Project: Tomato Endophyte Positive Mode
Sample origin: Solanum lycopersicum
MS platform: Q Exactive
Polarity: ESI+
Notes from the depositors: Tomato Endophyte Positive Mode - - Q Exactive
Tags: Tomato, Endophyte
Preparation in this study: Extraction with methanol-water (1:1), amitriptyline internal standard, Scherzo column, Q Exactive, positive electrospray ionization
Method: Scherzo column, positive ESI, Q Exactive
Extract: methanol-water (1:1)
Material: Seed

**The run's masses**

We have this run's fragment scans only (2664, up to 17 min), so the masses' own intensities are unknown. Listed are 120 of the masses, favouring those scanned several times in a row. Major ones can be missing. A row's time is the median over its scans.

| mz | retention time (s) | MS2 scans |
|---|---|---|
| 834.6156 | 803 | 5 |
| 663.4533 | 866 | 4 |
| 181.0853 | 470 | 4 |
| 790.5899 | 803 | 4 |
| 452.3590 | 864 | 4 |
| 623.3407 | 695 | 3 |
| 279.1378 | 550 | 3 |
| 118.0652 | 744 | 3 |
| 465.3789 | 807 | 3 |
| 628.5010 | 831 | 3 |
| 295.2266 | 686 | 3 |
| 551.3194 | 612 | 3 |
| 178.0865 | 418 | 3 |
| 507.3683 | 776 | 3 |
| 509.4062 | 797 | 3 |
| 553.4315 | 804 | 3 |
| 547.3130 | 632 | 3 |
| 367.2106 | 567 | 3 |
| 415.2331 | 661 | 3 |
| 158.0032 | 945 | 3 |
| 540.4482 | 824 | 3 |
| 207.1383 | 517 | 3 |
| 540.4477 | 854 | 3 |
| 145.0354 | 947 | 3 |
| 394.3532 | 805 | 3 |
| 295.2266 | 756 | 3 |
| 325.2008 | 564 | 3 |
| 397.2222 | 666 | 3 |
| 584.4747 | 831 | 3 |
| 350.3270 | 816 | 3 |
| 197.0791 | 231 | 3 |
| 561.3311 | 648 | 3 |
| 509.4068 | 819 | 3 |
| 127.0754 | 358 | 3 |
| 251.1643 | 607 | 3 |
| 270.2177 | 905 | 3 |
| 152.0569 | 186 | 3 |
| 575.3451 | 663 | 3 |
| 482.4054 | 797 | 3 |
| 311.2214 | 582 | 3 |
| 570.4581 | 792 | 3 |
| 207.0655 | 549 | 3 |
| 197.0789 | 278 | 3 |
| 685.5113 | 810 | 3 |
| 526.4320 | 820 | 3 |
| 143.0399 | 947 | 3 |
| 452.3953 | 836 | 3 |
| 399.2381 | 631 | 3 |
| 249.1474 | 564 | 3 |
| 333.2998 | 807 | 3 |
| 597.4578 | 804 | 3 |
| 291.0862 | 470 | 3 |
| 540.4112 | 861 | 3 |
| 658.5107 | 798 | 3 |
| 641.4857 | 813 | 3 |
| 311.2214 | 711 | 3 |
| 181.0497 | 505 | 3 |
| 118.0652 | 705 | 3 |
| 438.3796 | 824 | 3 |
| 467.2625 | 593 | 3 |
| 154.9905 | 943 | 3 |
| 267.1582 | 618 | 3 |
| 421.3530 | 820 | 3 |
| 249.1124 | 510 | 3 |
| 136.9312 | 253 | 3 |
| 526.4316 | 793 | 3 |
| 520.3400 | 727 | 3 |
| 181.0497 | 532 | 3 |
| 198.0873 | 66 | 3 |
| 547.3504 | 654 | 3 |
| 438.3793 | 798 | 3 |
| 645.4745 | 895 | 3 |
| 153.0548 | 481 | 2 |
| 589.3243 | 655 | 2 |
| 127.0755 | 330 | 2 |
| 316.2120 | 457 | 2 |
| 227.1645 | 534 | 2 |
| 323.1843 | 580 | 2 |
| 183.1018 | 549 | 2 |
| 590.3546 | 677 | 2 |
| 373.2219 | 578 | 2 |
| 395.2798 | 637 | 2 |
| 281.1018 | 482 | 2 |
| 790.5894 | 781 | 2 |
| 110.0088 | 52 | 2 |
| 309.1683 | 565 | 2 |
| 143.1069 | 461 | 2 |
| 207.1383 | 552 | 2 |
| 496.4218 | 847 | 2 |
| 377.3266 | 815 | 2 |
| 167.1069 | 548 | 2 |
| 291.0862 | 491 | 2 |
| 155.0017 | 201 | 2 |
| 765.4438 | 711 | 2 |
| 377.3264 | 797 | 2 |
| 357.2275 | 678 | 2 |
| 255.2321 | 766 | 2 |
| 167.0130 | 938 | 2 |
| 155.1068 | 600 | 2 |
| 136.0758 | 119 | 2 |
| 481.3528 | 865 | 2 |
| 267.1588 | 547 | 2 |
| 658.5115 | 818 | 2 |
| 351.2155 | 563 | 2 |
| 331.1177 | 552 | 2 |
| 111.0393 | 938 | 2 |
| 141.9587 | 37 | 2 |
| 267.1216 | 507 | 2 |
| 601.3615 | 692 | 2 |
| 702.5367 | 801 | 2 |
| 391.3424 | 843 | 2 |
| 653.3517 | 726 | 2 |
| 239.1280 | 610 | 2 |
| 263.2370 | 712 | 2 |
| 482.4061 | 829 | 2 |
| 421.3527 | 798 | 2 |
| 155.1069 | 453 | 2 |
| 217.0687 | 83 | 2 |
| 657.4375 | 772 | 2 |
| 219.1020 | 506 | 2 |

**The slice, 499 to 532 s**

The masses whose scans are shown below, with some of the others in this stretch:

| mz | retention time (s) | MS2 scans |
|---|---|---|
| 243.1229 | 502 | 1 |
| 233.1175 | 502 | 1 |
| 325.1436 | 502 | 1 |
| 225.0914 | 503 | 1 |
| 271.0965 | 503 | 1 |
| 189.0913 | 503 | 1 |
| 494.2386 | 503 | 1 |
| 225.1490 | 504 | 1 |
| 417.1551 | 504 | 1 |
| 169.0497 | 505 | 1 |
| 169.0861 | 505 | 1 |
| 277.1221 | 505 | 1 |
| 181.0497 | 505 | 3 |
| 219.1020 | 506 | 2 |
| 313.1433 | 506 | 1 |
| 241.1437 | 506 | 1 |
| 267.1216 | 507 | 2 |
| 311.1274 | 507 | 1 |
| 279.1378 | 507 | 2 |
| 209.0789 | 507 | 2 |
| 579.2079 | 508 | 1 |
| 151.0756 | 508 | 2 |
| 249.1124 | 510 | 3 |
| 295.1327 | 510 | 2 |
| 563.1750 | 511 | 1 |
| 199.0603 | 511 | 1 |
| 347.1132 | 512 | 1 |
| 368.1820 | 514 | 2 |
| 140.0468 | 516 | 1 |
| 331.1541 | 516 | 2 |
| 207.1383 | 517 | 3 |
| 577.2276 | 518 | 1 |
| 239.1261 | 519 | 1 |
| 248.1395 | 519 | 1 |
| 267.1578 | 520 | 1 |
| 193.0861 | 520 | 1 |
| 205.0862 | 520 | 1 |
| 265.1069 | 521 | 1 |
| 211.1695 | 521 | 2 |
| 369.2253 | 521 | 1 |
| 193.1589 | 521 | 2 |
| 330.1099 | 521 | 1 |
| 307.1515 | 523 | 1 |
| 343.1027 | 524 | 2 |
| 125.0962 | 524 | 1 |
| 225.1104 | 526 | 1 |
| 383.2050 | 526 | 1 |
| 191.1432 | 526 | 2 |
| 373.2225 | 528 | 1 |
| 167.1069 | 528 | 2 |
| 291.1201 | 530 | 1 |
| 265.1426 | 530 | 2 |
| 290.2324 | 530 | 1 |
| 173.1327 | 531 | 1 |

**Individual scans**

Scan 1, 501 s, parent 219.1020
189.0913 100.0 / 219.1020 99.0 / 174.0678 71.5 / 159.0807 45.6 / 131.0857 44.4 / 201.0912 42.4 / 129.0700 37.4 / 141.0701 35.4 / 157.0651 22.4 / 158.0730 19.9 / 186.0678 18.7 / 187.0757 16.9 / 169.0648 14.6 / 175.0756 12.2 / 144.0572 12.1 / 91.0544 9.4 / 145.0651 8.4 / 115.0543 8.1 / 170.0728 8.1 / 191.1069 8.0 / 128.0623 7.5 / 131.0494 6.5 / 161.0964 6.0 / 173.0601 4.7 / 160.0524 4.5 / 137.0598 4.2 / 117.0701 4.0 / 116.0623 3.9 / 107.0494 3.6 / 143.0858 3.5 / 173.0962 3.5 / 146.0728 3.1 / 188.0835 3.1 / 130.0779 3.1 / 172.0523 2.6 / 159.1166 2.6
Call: Composition C13H15O3+; not identified further. Confidence 1.00.
Peak formulas, by exact mass: 91.0544 C7H7+ (C6H8O3 lost); 115.0543 C9H7+ (C4H8O3 lost); 117.0701 C9H9+ (C4H6O3 lost); 129.0700 C10H9+ (C3H6O3 lost); 131.0494 C9H7O+ (C4H8O2 lost); 131.0857 C10H11+ (C3H4O3 lost); 137.0598 C8H9O2+ (C5H6O lost); 141.0701 C11H9+ (C2H6O3 lost); 144.0572 C10H8O+•; 145.0651 C10H9O+ (C3H6O2 lost); 157.0651 C11H9O+ (C2H6O2 lost); 158.0730 C11H10O+•; 159.0807 C11H11O+ (C2H4O2 lost); 161.0964 C11H13O+ (C2H2O2 lost); 169.0648 C12H9O+; 173.0601 C11H9O2+ (C2H6O lost); 174.0678 C11H10O2+•; 175.0756 C11H11O2+ (C2H4O lost); 186.0678 C12H10O2+•; 187.0757 C12H11O2+ (CH4O lost); 189.0913 C12H13O2+ (CH2O lost); 191.1069 C12H15O2+ (CO lost); 201.0912 C13H13O2+ (H2O lost); 219.1020 C13H15O3+ (precursor)

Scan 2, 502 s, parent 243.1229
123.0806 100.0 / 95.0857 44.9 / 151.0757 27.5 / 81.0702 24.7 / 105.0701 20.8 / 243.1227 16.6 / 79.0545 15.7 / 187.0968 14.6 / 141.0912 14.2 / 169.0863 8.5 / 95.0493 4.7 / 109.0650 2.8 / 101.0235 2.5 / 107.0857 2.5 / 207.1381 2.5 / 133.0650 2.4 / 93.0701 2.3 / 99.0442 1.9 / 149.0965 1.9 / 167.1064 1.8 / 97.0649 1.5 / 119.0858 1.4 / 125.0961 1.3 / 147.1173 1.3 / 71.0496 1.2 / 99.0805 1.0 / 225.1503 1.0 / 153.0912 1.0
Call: Composition C12H19O5+; not identified further. Confidence 0.99.
Peak formulas, by exact mass: 79.0545 C6H7+ (C6H12O5 lost); 81.0702 C6H9+ (C6H10O5 lost); 95.0493 C6H7O+ (C6H12O4 lost); 95.0857 C7H11+ (C5H8O5 lost); 105.0701 C8H9+ (C4H10O5 lost); 123.0806 C8H11O+ (C4H8O4 lost); 141.0912 C8H13O2+ (C4H6O3 lost); 151.0757 C9H11O2+ (C3H8O3 lost); 169.0863 C9H13O3+ (C3H6O2 lost); 187.0968 C9H15O4+ (C3H4O lost); 243.1227 C12H19O5+ (precursor)

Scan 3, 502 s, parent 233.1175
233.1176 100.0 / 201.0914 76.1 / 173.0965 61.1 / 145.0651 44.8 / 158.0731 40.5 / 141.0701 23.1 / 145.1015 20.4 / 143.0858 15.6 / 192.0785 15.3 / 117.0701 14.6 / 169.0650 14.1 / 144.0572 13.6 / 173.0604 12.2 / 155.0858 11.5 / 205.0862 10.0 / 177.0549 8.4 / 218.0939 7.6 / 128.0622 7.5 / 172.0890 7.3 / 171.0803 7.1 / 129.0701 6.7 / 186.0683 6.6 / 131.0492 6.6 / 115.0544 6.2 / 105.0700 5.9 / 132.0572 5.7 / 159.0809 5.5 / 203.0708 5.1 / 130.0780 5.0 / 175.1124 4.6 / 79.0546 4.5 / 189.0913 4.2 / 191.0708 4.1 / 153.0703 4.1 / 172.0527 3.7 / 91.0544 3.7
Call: Composition C14H17O3+; not identified further. Confidence 1.00.
Peak formulas, by exact mass: 79.0546 C6H7+ (C8H10O3 lost); 91.0544 C7H7+ (C7H10O3 lost); 105.0700 C8H9+ (C6H8O3 lost); 115.0544 C9H7+ (C5H10O3 lost); 117.0701 C9H9+ (C5H8O3 lost); 129.0701 C10H9+ (C4H8O3 lost); 131.0492 C9H7O+ (C5H10O2 lost); 141.0701 C11H9+ (C3H8O3 lost); 143.0858 C11H11+ (C3H6O3 lost); 144.0572 C10H8O+•; 145.0651 C10H9O+ (C4H8O2 lost); 145.1015 C11H13+ (C3H4O3 lost); 153.0703 C12H9+; 155.0858 C12H11+ (C2H6O3 lost); 158.0731 C11H10O+•; 159.0809 C11H11O+ (C3H6O2 lost); 169.0650 C12H9O+; 171.0803 C12H11O+ (C2H6O2 lost); 173.0604 C11H9O2+ (C3H8O lost); 173.0965 C12H13O+ (C2H4O2 lost); 175.1124 C12H15O+ (C2H2O2 lost); 177.0549 C10H9O3+ (C4H8 lost); 189.0913 C12H13O2+ (C2H4O lost); 191.0708 C11H11O3+ (C3H6 lost); 192.0785 C11H12O3+•; 201.0914 C13H13O2+ (CH4O lost); 203.0708 C12H11O3+ (C2H6 lost); 205.0862 C12H13O3+ (C2H4 lost); 233.1176 C14H17O3+ (precursor)

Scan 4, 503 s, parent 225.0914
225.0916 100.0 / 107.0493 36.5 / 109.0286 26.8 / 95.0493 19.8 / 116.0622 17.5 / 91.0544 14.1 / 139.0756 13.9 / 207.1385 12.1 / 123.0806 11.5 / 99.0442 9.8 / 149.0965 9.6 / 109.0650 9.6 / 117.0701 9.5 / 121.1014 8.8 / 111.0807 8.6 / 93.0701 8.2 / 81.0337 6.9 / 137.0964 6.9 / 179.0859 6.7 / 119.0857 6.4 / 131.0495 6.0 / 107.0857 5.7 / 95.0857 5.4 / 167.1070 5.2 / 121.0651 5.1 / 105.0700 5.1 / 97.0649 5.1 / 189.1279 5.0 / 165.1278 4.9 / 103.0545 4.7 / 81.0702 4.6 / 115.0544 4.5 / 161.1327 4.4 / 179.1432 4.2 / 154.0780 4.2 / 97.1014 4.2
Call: Composition C15H13O2+; not identified further. Confidence 1.00.
Peak formulas, by exact mass: 81.0337 C5H5O+ (C10H8O lost); 91.0544 C7H7+ (C8H6O2 lost); 93.0701 C7H9+ (C8H4O2 lost); 95.0493 C6H7O+ (C9H6O lost); 99.0442 C5H7O2+ (C10H6 lost); 103.0545 C8H7+ (C7H6O2 lost); 105.0700 C8H9+ (C7H4O2 lost); 107.0493 C7H7O+ (C8H6O lost); 109.0286 C6H5O2+ (C9H8 lost); 109.0650 C7H9O+ (C8H4O lost); 115.0544 C9H7+ (C6H6O2 lost); 116.0622 C9H8+•; 117.0701 C9H9+ (C6H4O2 lost); 121.0651 C8H9O+ (C7H4O lost); 131.0495 C9H7O+ (C6H6O lost); 154.0780 C12H10+•; 179.0859 C14H11+ (CH2O2 lost); 225.0916 C15H13O2+ (precursor)

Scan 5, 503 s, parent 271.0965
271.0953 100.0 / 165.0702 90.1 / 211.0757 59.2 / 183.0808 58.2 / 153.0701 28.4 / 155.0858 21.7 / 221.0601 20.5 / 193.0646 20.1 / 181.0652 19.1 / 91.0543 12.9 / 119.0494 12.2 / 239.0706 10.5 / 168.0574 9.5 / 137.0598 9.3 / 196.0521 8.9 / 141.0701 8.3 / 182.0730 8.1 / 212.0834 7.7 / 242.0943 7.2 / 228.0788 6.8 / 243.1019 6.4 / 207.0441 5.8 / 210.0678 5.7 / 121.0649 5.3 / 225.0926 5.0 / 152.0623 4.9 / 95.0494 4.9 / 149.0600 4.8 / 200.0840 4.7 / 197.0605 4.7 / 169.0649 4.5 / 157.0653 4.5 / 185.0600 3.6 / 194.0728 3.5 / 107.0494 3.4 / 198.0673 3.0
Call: [M+H]+ of C16H14O4. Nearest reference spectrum Dalbergione, 4-Methoxy-4'-Hydroxy-, C=CC(C1=CC(=O)C(OC)=CC1=O)c1ccc(O)cc1; the fit is partial, so an isomer is as likely. (Neoflavonoids).
Peak formulas, by exact mass: 107.0494 C7H7O+ (C9H8O3 lost); 141.0701 C11H9+ (C5H6O4 lost); 153.0701 C12H9+ (C4H6O4 lost); 155.0858 C12H11+ (C4H4O4 lost); 157.0653 C11H9O+ (C5H6O3 lost); 165.0702 C13H9+ (C3H6O4 lost); 168.0574 C12H8O+•; 169.0649 C12H9O+ (C4H6O3 lost); 181.0652 C13H9O+ (C3H6O3 lost); 183.0808 C13H11O+ (C3H4O3 lost); 185.0600 C12H9O2+ (C4H6O2 lost); 193.0646 C14H9O+ (C2H6O3 lost); 197.0605 C13H9O2+ (C3H6O2 lost); 211.0757 C14H11O2+ (C2H4O2 lost); 221.0601 C15H9O2+; 239.0706 C15H11O3+ (CH4O lost); 243.1019 C15H15O3+ (CO lost); 271.0953 C16H15O4+ (precursor)

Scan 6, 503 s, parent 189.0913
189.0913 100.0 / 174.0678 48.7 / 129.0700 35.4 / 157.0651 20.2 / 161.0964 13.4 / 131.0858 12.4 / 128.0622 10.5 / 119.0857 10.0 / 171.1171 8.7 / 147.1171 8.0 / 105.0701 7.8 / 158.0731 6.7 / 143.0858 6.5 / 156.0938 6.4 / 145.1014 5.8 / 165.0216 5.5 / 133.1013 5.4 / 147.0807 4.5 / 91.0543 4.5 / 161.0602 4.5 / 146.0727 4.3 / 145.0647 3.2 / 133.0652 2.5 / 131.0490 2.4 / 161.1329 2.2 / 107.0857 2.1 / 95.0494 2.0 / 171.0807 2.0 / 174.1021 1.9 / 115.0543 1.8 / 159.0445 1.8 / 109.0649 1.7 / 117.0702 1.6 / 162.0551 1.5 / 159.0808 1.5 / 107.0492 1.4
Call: Composition C12H13O2+; not identified further. Confidence 1.00.
Peak formulas, by exact mass: 91.0543 C7H7+ (C5H6O2 lost); 95.0494 C6H7O+ (C6H6O lost); 105.0701 C8H9+ (C4H4O2 lost); 107.0857 C8H11+ (C4H2O2 lost); 119.0857 C9H11+ (C3H2O2 lost); 128.0622 C10H8+•; 129.0700 C10H9+ (C2H4O2 lost); 131.0490 C9H7O+ (C3H6O lost); 131.0858 C10H11+ (C2H2O2 lost); 133.0652 C9H9O+ (C3H4O lost); 133.1013 C10H13+ (C2O2 lost); 143.0858 C11H11+ (CH2O2 lost); 145.0647 C10H9O+ (C2H4O lost); 145.1014 C11H13+ (CO2 lost); 147.0807 C10H11O+ (C2H2O lost); 157.0651 C11H9O+ (CH4O lost); 158.0731 C11H10O+•; 161.0602 C10H9O2+ (C2H4 lost); 161.0964 C11H13O+ (CO lost); 171.0807 C12H11O+ (H2O lost); 174.0678 C11H10O2+•; 189.0913 C12H13O2+ (precursor)

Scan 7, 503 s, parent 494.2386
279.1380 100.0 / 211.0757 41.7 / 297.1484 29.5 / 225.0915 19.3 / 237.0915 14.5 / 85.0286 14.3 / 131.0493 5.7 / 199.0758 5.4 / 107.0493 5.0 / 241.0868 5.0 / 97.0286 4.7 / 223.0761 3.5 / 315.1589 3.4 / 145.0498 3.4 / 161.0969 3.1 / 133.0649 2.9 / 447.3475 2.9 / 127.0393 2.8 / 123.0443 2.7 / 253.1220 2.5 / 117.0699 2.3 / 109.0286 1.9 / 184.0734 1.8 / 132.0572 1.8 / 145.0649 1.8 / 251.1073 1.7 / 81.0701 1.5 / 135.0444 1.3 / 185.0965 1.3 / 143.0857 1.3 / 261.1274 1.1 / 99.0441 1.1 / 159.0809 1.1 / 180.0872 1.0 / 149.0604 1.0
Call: C25H36NO9+; most likely C25H32O9 as [M+NH4]+. No structure assigned. Confidence 0.98.
Peak formulas, by exact mass: 85.0286 C4H5O2+; 97.0286 C5H5O2+; 107.0493 C7H7O+; 131.0493 C9H7O+; 199.0758 C13H11O2+; 211.0757 C14H11O2+; 225.0915 C15H13O2+; 237.0915 C16H13O2+; 241.0868 C15H13O3+; 297.1484 C19H21O3+ (C6H15NO6 lost)

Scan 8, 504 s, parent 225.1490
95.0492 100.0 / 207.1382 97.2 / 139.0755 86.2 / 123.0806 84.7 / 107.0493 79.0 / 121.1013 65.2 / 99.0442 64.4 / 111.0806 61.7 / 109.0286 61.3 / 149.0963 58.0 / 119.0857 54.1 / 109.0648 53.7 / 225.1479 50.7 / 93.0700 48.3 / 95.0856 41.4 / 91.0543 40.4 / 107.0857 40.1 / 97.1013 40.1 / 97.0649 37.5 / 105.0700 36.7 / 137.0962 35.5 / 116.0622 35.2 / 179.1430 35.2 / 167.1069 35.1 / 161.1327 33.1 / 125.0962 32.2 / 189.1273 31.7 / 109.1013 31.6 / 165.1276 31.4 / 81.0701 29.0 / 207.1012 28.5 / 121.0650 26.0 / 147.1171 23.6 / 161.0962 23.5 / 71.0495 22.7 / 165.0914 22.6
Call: Composition C13H21O3+; not identified further. Confidence 1.00.
Peak formulas, by exact mass: 71.0495 C4H7O+ (C9H14O2 lost); 81.0701 C6H9+ (C7H12O3 lost); 91.0543 C7H7+ (C6H14O3 lost); 93.0700 C7H9+ (C6H12O3 lost); 95.0492 C6H7O+ (C7H14O2 lost); 95.0856 C7H11+ (C6H10O3 lost); 97.0649 C6H9O+ (C7H12O2 lost); 97.1013 C7H13+ (C6H8O3 lost); 99.0442 C5H7O2+ (C8H14O lost); 105.0700 C8H9+ (C5H12O3 lost); 107.0493 C7H7O+ (C6H14O2 lost); 107.0857 C8H11+ (C5H10O3 lost); 109.0286 C6H5O2+ (C7H16O lost); 109.0648 C7H9O+ (C6H12O2 lost); 109.1013 C8H13+ (C5H8O3 lost); 111.0806 C7H11O+ (C6H10O2 lost); 116.0622 C9H8+•; 119.0857 C9H11+ (C4H10O3 lost); 121.0650 C8H9O+ (C5H12O2 lost); 121.1013 C9H13+ (C4H8O3 lost); 123.0806 C8H11O+ (C5H10O2 lost); 125.0962 C8H13O+ (C5H8O2 lost); 137.0962 C9H13O+ (C4H8O2 lost); 139.0755 C8H11O2+ (C5H10O lost); 147.1171 C11H15+ (C2H6O3 lost); 149.0963 C10H13O+ (C3H8O2 lost); 161.0962 C11H13O+; 161.1327 C12H17+ (CH2O2 + H2O lost); 165.0914 C10H13O2+ (C3H8O lost); 165.1276 C11H17O+ (C2H4O2 lost); 167.1069 C10H15O2+ (C3H6O lost); 179.1430 C12H19O+ (CH2O2 lost); 189.1273 C13H17O+ (2 H2O lost); 207.1382 C13H19O2+ (H2O lost); 225.1479 C13H21O3+ (precursor)

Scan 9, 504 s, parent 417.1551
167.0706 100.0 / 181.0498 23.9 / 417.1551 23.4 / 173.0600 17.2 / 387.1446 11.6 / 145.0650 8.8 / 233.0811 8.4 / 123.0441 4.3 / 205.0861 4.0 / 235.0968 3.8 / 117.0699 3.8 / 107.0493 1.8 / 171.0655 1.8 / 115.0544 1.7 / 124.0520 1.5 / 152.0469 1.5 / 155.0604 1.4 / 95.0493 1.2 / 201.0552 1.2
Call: Composition C22H25O8+; not identified further. Confidence 0.99. Likely class: Furanoid lignans.
Peak formulas, by exact mass: 123.0441 C7H7O2+; 145.0650 C10H9O+; 167.0706 C9H11O3+; 173.0600 C11H9O2+; 181.0498 C9H9O4+; 233.0811 C13H13O4+ (C9H12O4 lost); 387.1446 C21H23O7+ (CH2O lost); 417.1551 C22H25O8+ (precursor)

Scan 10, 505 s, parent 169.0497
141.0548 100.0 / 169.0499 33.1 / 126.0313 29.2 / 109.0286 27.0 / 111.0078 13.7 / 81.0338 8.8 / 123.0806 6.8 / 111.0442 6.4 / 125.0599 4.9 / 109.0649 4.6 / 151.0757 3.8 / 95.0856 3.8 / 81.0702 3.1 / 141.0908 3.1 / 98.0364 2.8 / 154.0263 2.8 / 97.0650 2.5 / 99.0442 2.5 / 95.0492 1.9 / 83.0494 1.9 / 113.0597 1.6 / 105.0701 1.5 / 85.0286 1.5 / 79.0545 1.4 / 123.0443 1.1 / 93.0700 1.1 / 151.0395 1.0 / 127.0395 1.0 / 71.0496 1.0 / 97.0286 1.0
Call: C8H9O4+; most likely C8H8O4 as [M+H]+. No structure assigned. Confidence 0.83.
Peak formulas, by exact mass: 81.0338 C5H5O+ (C3H4O3 lost); 109.0286 C6H5O2+ (C2H4O2 lost); 111.0078 C5H3O3+ (C3H6O lost); 111.0442 C6H7O2+ (C2H2O2 lost); 125.0599 C7H9O2+ (CO2 lost); 126.0313 C6H6O3+•; 141.0548 C7H9O3+ (CO lost); 169.0499 C8H9O4+ (precursor)

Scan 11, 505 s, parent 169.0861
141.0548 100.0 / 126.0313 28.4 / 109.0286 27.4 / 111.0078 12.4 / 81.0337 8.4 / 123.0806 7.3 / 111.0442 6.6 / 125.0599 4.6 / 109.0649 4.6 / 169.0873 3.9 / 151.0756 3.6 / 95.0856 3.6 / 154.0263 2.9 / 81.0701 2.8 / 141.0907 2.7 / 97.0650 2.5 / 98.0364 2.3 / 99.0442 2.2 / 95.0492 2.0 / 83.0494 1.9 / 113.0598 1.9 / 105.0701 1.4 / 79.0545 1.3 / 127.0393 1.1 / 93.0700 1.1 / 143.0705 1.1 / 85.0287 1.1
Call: Composition C9H13O3+; not identified further. Confidence 1.00.
Peak formulas, by exact mass: 81.0337 C5H5O+ (C4H8O2 lost); 109.0286 C6H5O2+ (C3H8O lost); 109.0649 C7H9O+ (C2H4O2 lost); 111.0078 C5H3O3+ (C4H10 lost); 111.0442 C6H7O2+ (C3H6O lost); 123.0806 C8H11O+ (CH2O2 lost); 125.0599 C7H9O2+ (C2H4O lost); 126.0313 C6H6O3+•; 141.0548 C7H9O3+ (C2H4 lost); 169.0873 C9H13O3+ (precursor)

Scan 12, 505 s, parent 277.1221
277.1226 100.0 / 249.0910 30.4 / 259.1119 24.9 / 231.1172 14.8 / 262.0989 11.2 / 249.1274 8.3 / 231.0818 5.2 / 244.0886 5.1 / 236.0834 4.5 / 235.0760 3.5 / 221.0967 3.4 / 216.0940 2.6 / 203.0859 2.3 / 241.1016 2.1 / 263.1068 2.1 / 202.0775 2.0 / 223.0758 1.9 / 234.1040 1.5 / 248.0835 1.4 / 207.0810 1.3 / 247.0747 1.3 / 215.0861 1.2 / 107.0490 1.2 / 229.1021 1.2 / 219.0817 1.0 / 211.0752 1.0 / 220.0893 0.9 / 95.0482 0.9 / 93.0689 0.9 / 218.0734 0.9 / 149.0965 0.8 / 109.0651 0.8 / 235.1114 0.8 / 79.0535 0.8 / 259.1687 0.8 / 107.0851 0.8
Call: Composition C19H17O2+; not identified further. Confidence 1.00.
Peak formulas, by exact mass: 203.0859 C16H11+ (C3H6O2 lost); 207.0810 C15H11O+ (C4H6O lost); 221.0967 C16H13O+ (C3H4O lost); 223.0758 C15H11O2+ (C4H6 lost); 231.1172 C18H15+ (CH2O2 lost); 235.0760 C16H11O2+ (C3H6 lost); 236.0834 C16H12O2+•; 241.1016 C19H13+ (2 H2O lost); 244.0886 C18H12O+•; 247.0747 C17H11O2+ (C2H6 lost); 249.0910 C17H13O2+ (C2H4 lost); 249.1274 C18H17O+ (CO lost); 259.1119 C19H15O+ (H2O lost); 262.0989 C18H14O2+•; 263.1068 C18H15O2+ (CH2 lost); 277.1226 C19H17O2+ (precursor)
Candidates for C19H18O3 [M+H-H2O]+, with the chance of each: CC12c3ccc4c(c3C(=O)c3occ(c31)CCC2O)CCC4 0.06; O=C1C=CCCc2ccc(O)c(c2)-c2cc(ccc2O)CC1 0.04; none of these 0.90

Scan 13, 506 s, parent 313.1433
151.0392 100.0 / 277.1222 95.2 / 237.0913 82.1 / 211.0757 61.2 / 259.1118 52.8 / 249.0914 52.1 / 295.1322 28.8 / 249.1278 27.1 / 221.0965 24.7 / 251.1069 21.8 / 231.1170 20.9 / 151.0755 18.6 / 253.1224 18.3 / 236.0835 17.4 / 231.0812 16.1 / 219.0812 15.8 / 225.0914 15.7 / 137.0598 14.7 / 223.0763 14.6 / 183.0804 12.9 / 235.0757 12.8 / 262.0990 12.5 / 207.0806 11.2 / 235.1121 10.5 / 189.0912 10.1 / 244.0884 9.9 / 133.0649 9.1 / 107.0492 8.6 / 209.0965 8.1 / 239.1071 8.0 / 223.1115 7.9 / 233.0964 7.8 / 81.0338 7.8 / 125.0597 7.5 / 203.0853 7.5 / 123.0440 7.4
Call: Composition C19H21O4+; not identified further. Confidence 1.00.
Peak formulas, by exact mass: 81.0338 C5H5O+; 107.0492 C7H7O+; 123.0440 C7H7O2+ (C12H14O2 lost); 125.0597 C7H9O2+ (C12H12O2 lost); 133.0649 C9H9O+ (C10H12O3 lost); 137.0598 C8H9O2+ (C11H12O2 lost); 151.0392 C8H7O3+ (C11H14O lost); 151.0755 C9H11O2+ (C10H10O2 lost); 183.0804 C13H11O+ (C6H10O3 lost); 189.0912 C12H13O2+ (C7H8O2 lost); 203.0853 C16H11+; 207.0806 C15H11O+ (C4H10O3 lost); 209.0965 C15H13O+ (C4H8O3 lost); 211.0757 C14H11O2+ (C5H10O2 lost); 219.0812 C16H11O+; 221.0965 C16H13O+ (C3H8O3 lost); 223.0763 C15H11O2+ (C4H10O2 lost); 223.1115 C16H15O+ (C3H6O3 lost); 225.0914 C15H13O2+ (C4H8O2 lost); 231.0812 C17H11O+; 231.1170 C18H15+; 233.0964 C17H13O+; 235.0757 C16H11O2+; 235.1121 C17H15O+ (C2H6O3 lost); 236.0835 C16H12O2+•; 237.0913 C16H13O2+ (C3H8O2 lost); 239.1071 C16H15O2+ (C3H6O2 lost); 249.0914 C17H13O2+; 249.1278 C18H17O+ (CH2O2 + H2O lost); 251.1069 C17H15O2+ (C2H6O2 lost); 253.1224 C17H17O2+ (C2H4O2 lost); 259.1118 C19H15O+ (3 H2O lost); 262.0990 C18H14O2+•; 277.1222 C19H17O2+ (2 H2O lost); 295.1322 C19H19O3+ (H2O lost)

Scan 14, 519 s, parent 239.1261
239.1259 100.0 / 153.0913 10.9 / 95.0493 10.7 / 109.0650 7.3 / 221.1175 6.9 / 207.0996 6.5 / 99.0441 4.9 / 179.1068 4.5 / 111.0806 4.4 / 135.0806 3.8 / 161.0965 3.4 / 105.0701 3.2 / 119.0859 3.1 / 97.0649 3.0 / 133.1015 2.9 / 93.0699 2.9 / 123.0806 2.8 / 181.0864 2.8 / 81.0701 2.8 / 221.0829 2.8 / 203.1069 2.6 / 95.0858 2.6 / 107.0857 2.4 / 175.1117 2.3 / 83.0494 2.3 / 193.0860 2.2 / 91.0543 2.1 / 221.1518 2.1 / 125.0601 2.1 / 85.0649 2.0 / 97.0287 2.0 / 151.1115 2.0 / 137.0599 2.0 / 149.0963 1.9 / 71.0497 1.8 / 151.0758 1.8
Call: Tentative composition C11H20NaO4+. This spectrum alone may not be enough to confirm it. Confidence 0.57.
Peak formulas, by exact mass: 71.0497 C4H7O+ (C7H13NaO3 lost); 81.0701 C6H9+ (C5H11NaO4 lost); 83.0494 C5H7O+ (C6H13NaO3 lost); 85.0649 C5H9O+ (C6H11NaO3 lost); 91.0543 C7H7+; 93.0699 C7H9+; 95.0493 C6H7O+; 95.0858 C7H11+ (C4H9NaO4 lost); 97.0287 C5H5O2+; 97.0649 C6H9O+ (C5H11NaO3 lost); 99.0441 C5H7O2+ (C6H13NaO2 lost); 105.0701 C8H9+; 107.0857 C8H11+; 109.0650 C7H9O+; 111.0806 C7H11O+ (C4H9NaO3 lost); 119.0859 C9H11+; 123.0806 C8H11O+; 125.0601 C7H9O2+; 133.1015 C10H13+; 135.0806 C9H11O+; 137.0599 C8H9O2+; 149.0963 C10H13O+; 151.0758 C9H11O2+; 151.1115 C10H15O+; 153.0913 C9H13O2+; 161.0965 C11H13O+; 179.1068 C11H15O2+; 207.0996 C10H16NaO3+ (CH4O lost); 239.1259 C11H20NaO4+ (precursor)

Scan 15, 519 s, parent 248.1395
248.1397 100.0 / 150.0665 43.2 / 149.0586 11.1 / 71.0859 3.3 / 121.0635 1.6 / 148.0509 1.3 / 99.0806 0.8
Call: Tentatively 3,N4-4-Oxo-(2E)-nonenal-cytosine, CCCCCC(=O)Cc1cnc2cc[nH]c(=O)n12 (C13H17N3O2, [M+H]+). Confidence 0.51.
Peak formulas, by exact mass: 71.0859 C5H11+ (C8H7N3O2 lost); 149.0586 C7H7N3O+•; 150.0665 C7H8N3O+ (C6H10O lost); 248.1397 C13H18N3O2+ (precursor)
Candidates for C13H17N3O2 [M+H]+, with the chance of each: 3,N4-4-Oxo-(2E)-nonenal-cytosine, CCCCCC(=O)Cc1cnc2cc[nH]c(=O)n12 0.51; N-(2-oxo-1,3-dihydrobenzimidazol-5-yl)hexanamide, CCCCCC(=O)Nc1ccc2[nH]c(=O)[nH]c2c1 0.05; none of these 0.44

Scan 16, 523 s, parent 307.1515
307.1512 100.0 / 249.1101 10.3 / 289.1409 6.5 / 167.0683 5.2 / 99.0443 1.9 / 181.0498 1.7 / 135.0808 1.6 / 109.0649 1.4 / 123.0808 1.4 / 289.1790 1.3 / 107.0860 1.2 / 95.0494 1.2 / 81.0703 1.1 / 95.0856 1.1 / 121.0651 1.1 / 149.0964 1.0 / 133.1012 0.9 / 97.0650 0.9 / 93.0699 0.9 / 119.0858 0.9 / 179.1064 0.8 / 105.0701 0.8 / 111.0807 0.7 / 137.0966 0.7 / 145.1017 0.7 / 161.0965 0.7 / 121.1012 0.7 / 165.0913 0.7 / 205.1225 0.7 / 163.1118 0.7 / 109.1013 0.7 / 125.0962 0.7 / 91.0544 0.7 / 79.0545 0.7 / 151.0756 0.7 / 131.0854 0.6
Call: C15H24NaO5+; most likely C15H24O5 as [M+Na]+. No structure assigned. Confidence 0.78.
Peak formulas, by exact mass: 79.0545 C6H7+; 81.0703 C6H9+; 91.0544 C7H7+; 93.0699 C7H9+; 95.0494 C6H7O+; 95.0856 C7H11+; 97.0650 C6H9O+; 99.0443 C5H7O2+; 105.0701 C8H9+; 107.0860 C8H11+; 109.0649 C7H9O+ (C8H15NaO4 lost); 109.1013 C8H13+ (C7H11NaO5 lost); 111.0807 C7H11O+ (C8H13NaO4 lost); 119.0858 C9H11+ (C6H13NaO5 lost); 121.0651 C8H9O+ (C7H15NaO4 lost); 121.1012 C9H13+ (C6H11NaO5 lost); 123.0808 C8H11O+ (C7H13NaO4 lost); 125.0962 C8H13O+ (C7H11NaO4 lost); 131.0854 C10H11+; 133.1012 C10H13+ (C5H11NaO5 lost); 135.0808 C9H11O+ (C6H13NaO4 lost); 137.0966 C9H13O+ (C6H11NaO4 lost); 145.1017 C11H13+; 149.0964 C10H13O+ (C5H11NaO4 lost); 151.0756 C9H11O2+ (C6H13NaO3 lost); 161.0965 C11H13O+; 163.1118 C11H15O+ (C4H9NaO4 lost); 165.0913 C10H13O2+ (C5H11NaO3 lost); 167.0683 C7H12NaO3+ (C8H12O2 lost); 179.1064 C11H15O2+ (C4H9NaO3 lost); 181.0498 C9H9O4+; 205.1225 C13H17O2+; 249.1101 C12H18NaO4+ (C3H6O lost); 289.1409 C15H22NaO4+ (H2O lost); 307.1512 C15H24NaO5+ (precursor)

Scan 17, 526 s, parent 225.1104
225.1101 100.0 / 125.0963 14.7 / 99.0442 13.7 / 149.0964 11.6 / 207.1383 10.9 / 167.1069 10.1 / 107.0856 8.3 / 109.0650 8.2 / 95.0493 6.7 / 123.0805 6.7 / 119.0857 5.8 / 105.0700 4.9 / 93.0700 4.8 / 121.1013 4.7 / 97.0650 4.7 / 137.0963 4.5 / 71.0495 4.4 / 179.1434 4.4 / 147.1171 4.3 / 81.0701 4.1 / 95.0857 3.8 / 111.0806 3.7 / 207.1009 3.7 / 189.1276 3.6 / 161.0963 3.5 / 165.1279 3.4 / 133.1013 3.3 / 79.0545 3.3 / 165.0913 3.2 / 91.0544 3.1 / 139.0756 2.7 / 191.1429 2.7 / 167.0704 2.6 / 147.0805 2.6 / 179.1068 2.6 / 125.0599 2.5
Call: Tentative composition C10H18NaO4+. This spectrum alone may not be enough to confirm it. Confidence 0.64.
Peak formulas, by exact mass: 71.0495 C4H7O+ (C6H11NaO3 lost); 79.0545 C6H7+; 81.0701 C6H9+ (C4H9NaO4 lost); 91.0544 C7H7+; 93.0700 C7H9+; 95.0493 C6H7O+; 95.0857 C7H11+ (C3H7NaO4 lost); 97.0650 C6H9O+ (C4H9NaO3 lost); 99.0442 C5H7O2+ (C5H11NaO2 lost); 105.0700 C8H9+; 107.0856 C8H11+; 109.0650 C7H9O+; 111.0806 C7H11O+ (C3H7NaO3 lost); 119.0857 C9H11+; 121.1013 C9H13+; 123.0805 C8H11O+; 125.0599 C7H9O2+; 125.0963 C8H13O+ (C2H5NaO3 lost); 133.1013 C10H13+; 137.0963 C9H13O+; 139.0756 C8H11O2+; 147.0805 C10H11O+; 149.0964 C10H13O+; 165.0913 C10H13O2+; 167.1069 C10H15O2+; 225.1101 C10H18NaO4+ (precursor)

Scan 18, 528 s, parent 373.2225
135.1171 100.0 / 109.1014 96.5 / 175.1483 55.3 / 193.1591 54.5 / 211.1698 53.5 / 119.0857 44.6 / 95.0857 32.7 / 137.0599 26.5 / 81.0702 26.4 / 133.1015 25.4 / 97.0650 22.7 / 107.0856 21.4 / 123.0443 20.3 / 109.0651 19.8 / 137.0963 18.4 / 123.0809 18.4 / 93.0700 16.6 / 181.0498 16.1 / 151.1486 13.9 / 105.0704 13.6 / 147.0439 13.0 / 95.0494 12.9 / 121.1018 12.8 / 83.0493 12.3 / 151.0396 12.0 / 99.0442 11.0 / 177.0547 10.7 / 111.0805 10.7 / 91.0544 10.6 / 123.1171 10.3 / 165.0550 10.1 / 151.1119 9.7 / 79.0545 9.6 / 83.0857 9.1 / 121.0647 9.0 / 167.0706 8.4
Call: C19H33O7+; most likely C19H32O7 as [M+H]+. No structure assigned. Confidence 0.93. Likely class: Fatty Acyls.
Peak formulas, by exact mass: 79.0545 C6H7+; 81.0702 C6H9+; 83.0493 C5H7O+; 83.0857 C6H11+; 91.0544 C7H7+; 93.0700 C7H9+; 95.0494 C6H7O+; 95.0857 C7H11+; 97.0650 C6H9O+; 99.0442 C5H7O2+; 105.0704 C8H9+; 107.0856 C8H11+; 109.0651 C7H9O+; 109.1014 C8H13+; 111.0805 C7H11O+; 119.0857 C9H11+; 121.0647 C8H9O+; 121.1018 C9H13+; 123.0443 C7H7O2+; 123.0809 C8H11O+; 123.1171 C9H15+; 133.1015 C10H13+; 135.1171 C10H15+; 137.0599 C8H9O2+; 137.0963 C9H13O+; 147.0439 C9H7O2+; 151.0396 C8H7O3+; 151.1119 C10H15O+; 151.1486 C11H19+; 165.0550 C9H9O3+; 167.0706 C9H11O3+; 175.1483 C13H19+ (C6H14O7 lost); 177.0547 C10H9O3+; 181.0498 C9H9O4+; 193.1591 C13H21O+ (C6H12O6 lost); 211.1698 C13H23O2+ (C6H10O5 lost)
Candidates for C19H32O7 [M+H]+, with the chance of each: CC1=CC(=O)CC(C)(C)C1CCC(C)OC1OC(CO)C(O)C(O)C1O 0.12; none of these 0.88

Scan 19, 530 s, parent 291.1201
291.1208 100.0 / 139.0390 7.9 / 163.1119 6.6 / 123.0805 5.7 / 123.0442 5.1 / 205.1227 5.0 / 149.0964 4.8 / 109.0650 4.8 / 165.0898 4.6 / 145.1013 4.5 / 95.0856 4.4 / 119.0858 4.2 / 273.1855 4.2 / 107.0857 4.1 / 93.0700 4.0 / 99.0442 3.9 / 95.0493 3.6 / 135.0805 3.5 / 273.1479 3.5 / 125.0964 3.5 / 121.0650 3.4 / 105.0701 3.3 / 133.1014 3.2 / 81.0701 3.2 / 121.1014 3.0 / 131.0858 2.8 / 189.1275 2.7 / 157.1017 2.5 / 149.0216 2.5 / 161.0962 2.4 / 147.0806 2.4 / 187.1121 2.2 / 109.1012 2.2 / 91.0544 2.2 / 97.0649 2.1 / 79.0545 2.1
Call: Tentative composition C14H20NaO5+. Confidence 0.59.
Peak formulas, by exact mass: 79.0545 C6H7+; 81.0701 C6H9+; 91.0544 C7H7+; 93.0700 C7H9+ (C7H11NaO5 lost); 95.0493 C6H7O+ (C8H13NaO4 lost); 95.0856 C7H11+ (C7H9NaO5 lost); 97.0649 C6H9O+ (C8H11NaO4 lost); 99.0442 C5H7O2+ (C9H13NaO3 lost); 105.0701 C8H9+ (C6H11NaO5 lost); 107.0857 C8H11+ (C6H9NaO5 lost); 109.0650 C7H9O+ (C7H11NaO4 lost); 109.1012 C8H13+ (C6H7NaO5 lost); 119.0858 C9H11+ (C5H9NaO5 lost); 121.0650 C8H9O+ (C6H11NaO4 lost); 121.1014 C9H13+ (C5H7NaO5 lost); 123.0442 C7H7O2+ (C7H13NaO3 lost); 123.0805 C8H11O+ (C6H9NaO4 lost); 125.0964 C8H13O+ (C6H7NaO4 lost); 131.0858 C10H11+ (C4H9NaO5 lost); 133.1014 C10H13+ (C4H7NaO5 lost); 135.0805 C9H11O+ (C5H9NaO4 lost); 139.0390 C7H7O3+ (C7H13NaO2 lost); 145.1013 C11H13+ (C3H7NaO5 lost); 147.0806 C10H11O+ (C4H9NaO4 lost); 149.0216 C6H6NaO3+ (C8H14O2 lost); 149.0964 C10H13O+ (C4H7NaO4 lost); 157.1017 C12H13+; 161.0962 C11H13O+ (C3H7NaO4 lost); 163.1119 C11H15O+ (C3H5NaO4 lost); 165.0898 C8H14NaO2+ (C6H6O3 lost); 187.1121 C13H15O+; 189.1275 C13H17O+ (CH3NaO4 lost); 205.1227 C13H17O2+ (CH3NaO3 lost); 291.1208 C14H20NaO5+ (precursor)

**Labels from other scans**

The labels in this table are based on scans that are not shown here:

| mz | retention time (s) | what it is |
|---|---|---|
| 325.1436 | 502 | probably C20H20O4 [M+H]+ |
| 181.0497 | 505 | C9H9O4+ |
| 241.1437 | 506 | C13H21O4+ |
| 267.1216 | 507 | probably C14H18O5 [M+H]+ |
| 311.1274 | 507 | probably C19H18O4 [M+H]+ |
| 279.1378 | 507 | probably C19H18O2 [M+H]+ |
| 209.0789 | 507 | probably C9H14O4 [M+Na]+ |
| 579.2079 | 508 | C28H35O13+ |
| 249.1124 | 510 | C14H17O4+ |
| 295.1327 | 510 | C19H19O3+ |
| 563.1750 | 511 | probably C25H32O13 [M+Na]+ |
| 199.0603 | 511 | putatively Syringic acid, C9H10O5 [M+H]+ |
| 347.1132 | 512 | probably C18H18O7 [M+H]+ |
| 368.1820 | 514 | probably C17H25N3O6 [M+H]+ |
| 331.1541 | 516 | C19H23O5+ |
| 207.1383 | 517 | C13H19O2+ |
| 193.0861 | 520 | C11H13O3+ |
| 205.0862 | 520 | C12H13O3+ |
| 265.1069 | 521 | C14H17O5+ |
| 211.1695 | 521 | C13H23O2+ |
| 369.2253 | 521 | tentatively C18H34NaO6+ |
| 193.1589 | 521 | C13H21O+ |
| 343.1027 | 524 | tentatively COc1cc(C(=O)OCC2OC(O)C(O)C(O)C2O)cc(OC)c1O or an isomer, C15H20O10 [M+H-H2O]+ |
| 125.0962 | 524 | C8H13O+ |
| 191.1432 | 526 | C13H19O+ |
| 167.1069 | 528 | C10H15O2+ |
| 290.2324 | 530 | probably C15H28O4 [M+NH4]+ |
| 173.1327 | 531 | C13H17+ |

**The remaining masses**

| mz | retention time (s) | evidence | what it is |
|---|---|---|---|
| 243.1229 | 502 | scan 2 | C12H19O5+ |
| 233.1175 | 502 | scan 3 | C14H17O3+ |
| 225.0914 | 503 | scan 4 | C15H13O2+ |
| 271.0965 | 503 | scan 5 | tentatively Dalbergione, 4-Methoxy-4'-Hydroxy- or an isomer, C16H14O4 [M+H]+ |
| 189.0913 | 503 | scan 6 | C12H13O2+ |
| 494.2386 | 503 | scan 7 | probably C25H32O9 [M+NH4]+ |
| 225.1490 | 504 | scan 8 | C13H21O3+ |
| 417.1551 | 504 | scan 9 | C22H25O8+ |
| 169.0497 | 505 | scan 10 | probably C8H8O4 [M+H]+ |
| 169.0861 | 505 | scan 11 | C9H13O3+ |
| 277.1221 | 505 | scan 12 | C19H17O2+ |
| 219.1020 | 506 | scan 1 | C13H15O3+ |
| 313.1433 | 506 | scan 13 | C19H21O4+ |
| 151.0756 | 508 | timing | probably [M+H-2H2O]+ of the molecule that gives 209.0789 (C9H14O4) |
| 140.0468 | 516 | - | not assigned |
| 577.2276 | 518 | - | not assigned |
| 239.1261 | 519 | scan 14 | tentatively C11H20NaO4+ |
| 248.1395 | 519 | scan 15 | tentatively 3,N4-4-Oxo-(2E)-nonenal-cytosine, C13H17N3O2 [M+H]+ |
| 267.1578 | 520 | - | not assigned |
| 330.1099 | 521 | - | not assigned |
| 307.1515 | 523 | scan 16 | probably C15H24O5 [M+Na]+ |
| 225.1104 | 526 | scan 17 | tentatively C10H18NaO4+ |
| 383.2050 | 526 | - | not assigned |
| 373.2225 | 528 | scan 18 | probably C19H32O7 [M+H]+ |
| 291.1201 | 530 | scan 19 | tentatively C14H20NaO5+ |
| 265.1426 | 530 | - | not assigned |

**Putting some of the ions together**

- At 507 s, 2 masses probably come from one molecule, C9H14O4: 209.0789 [M+Na]+ and 151.0756 [M+H-2H2O]+.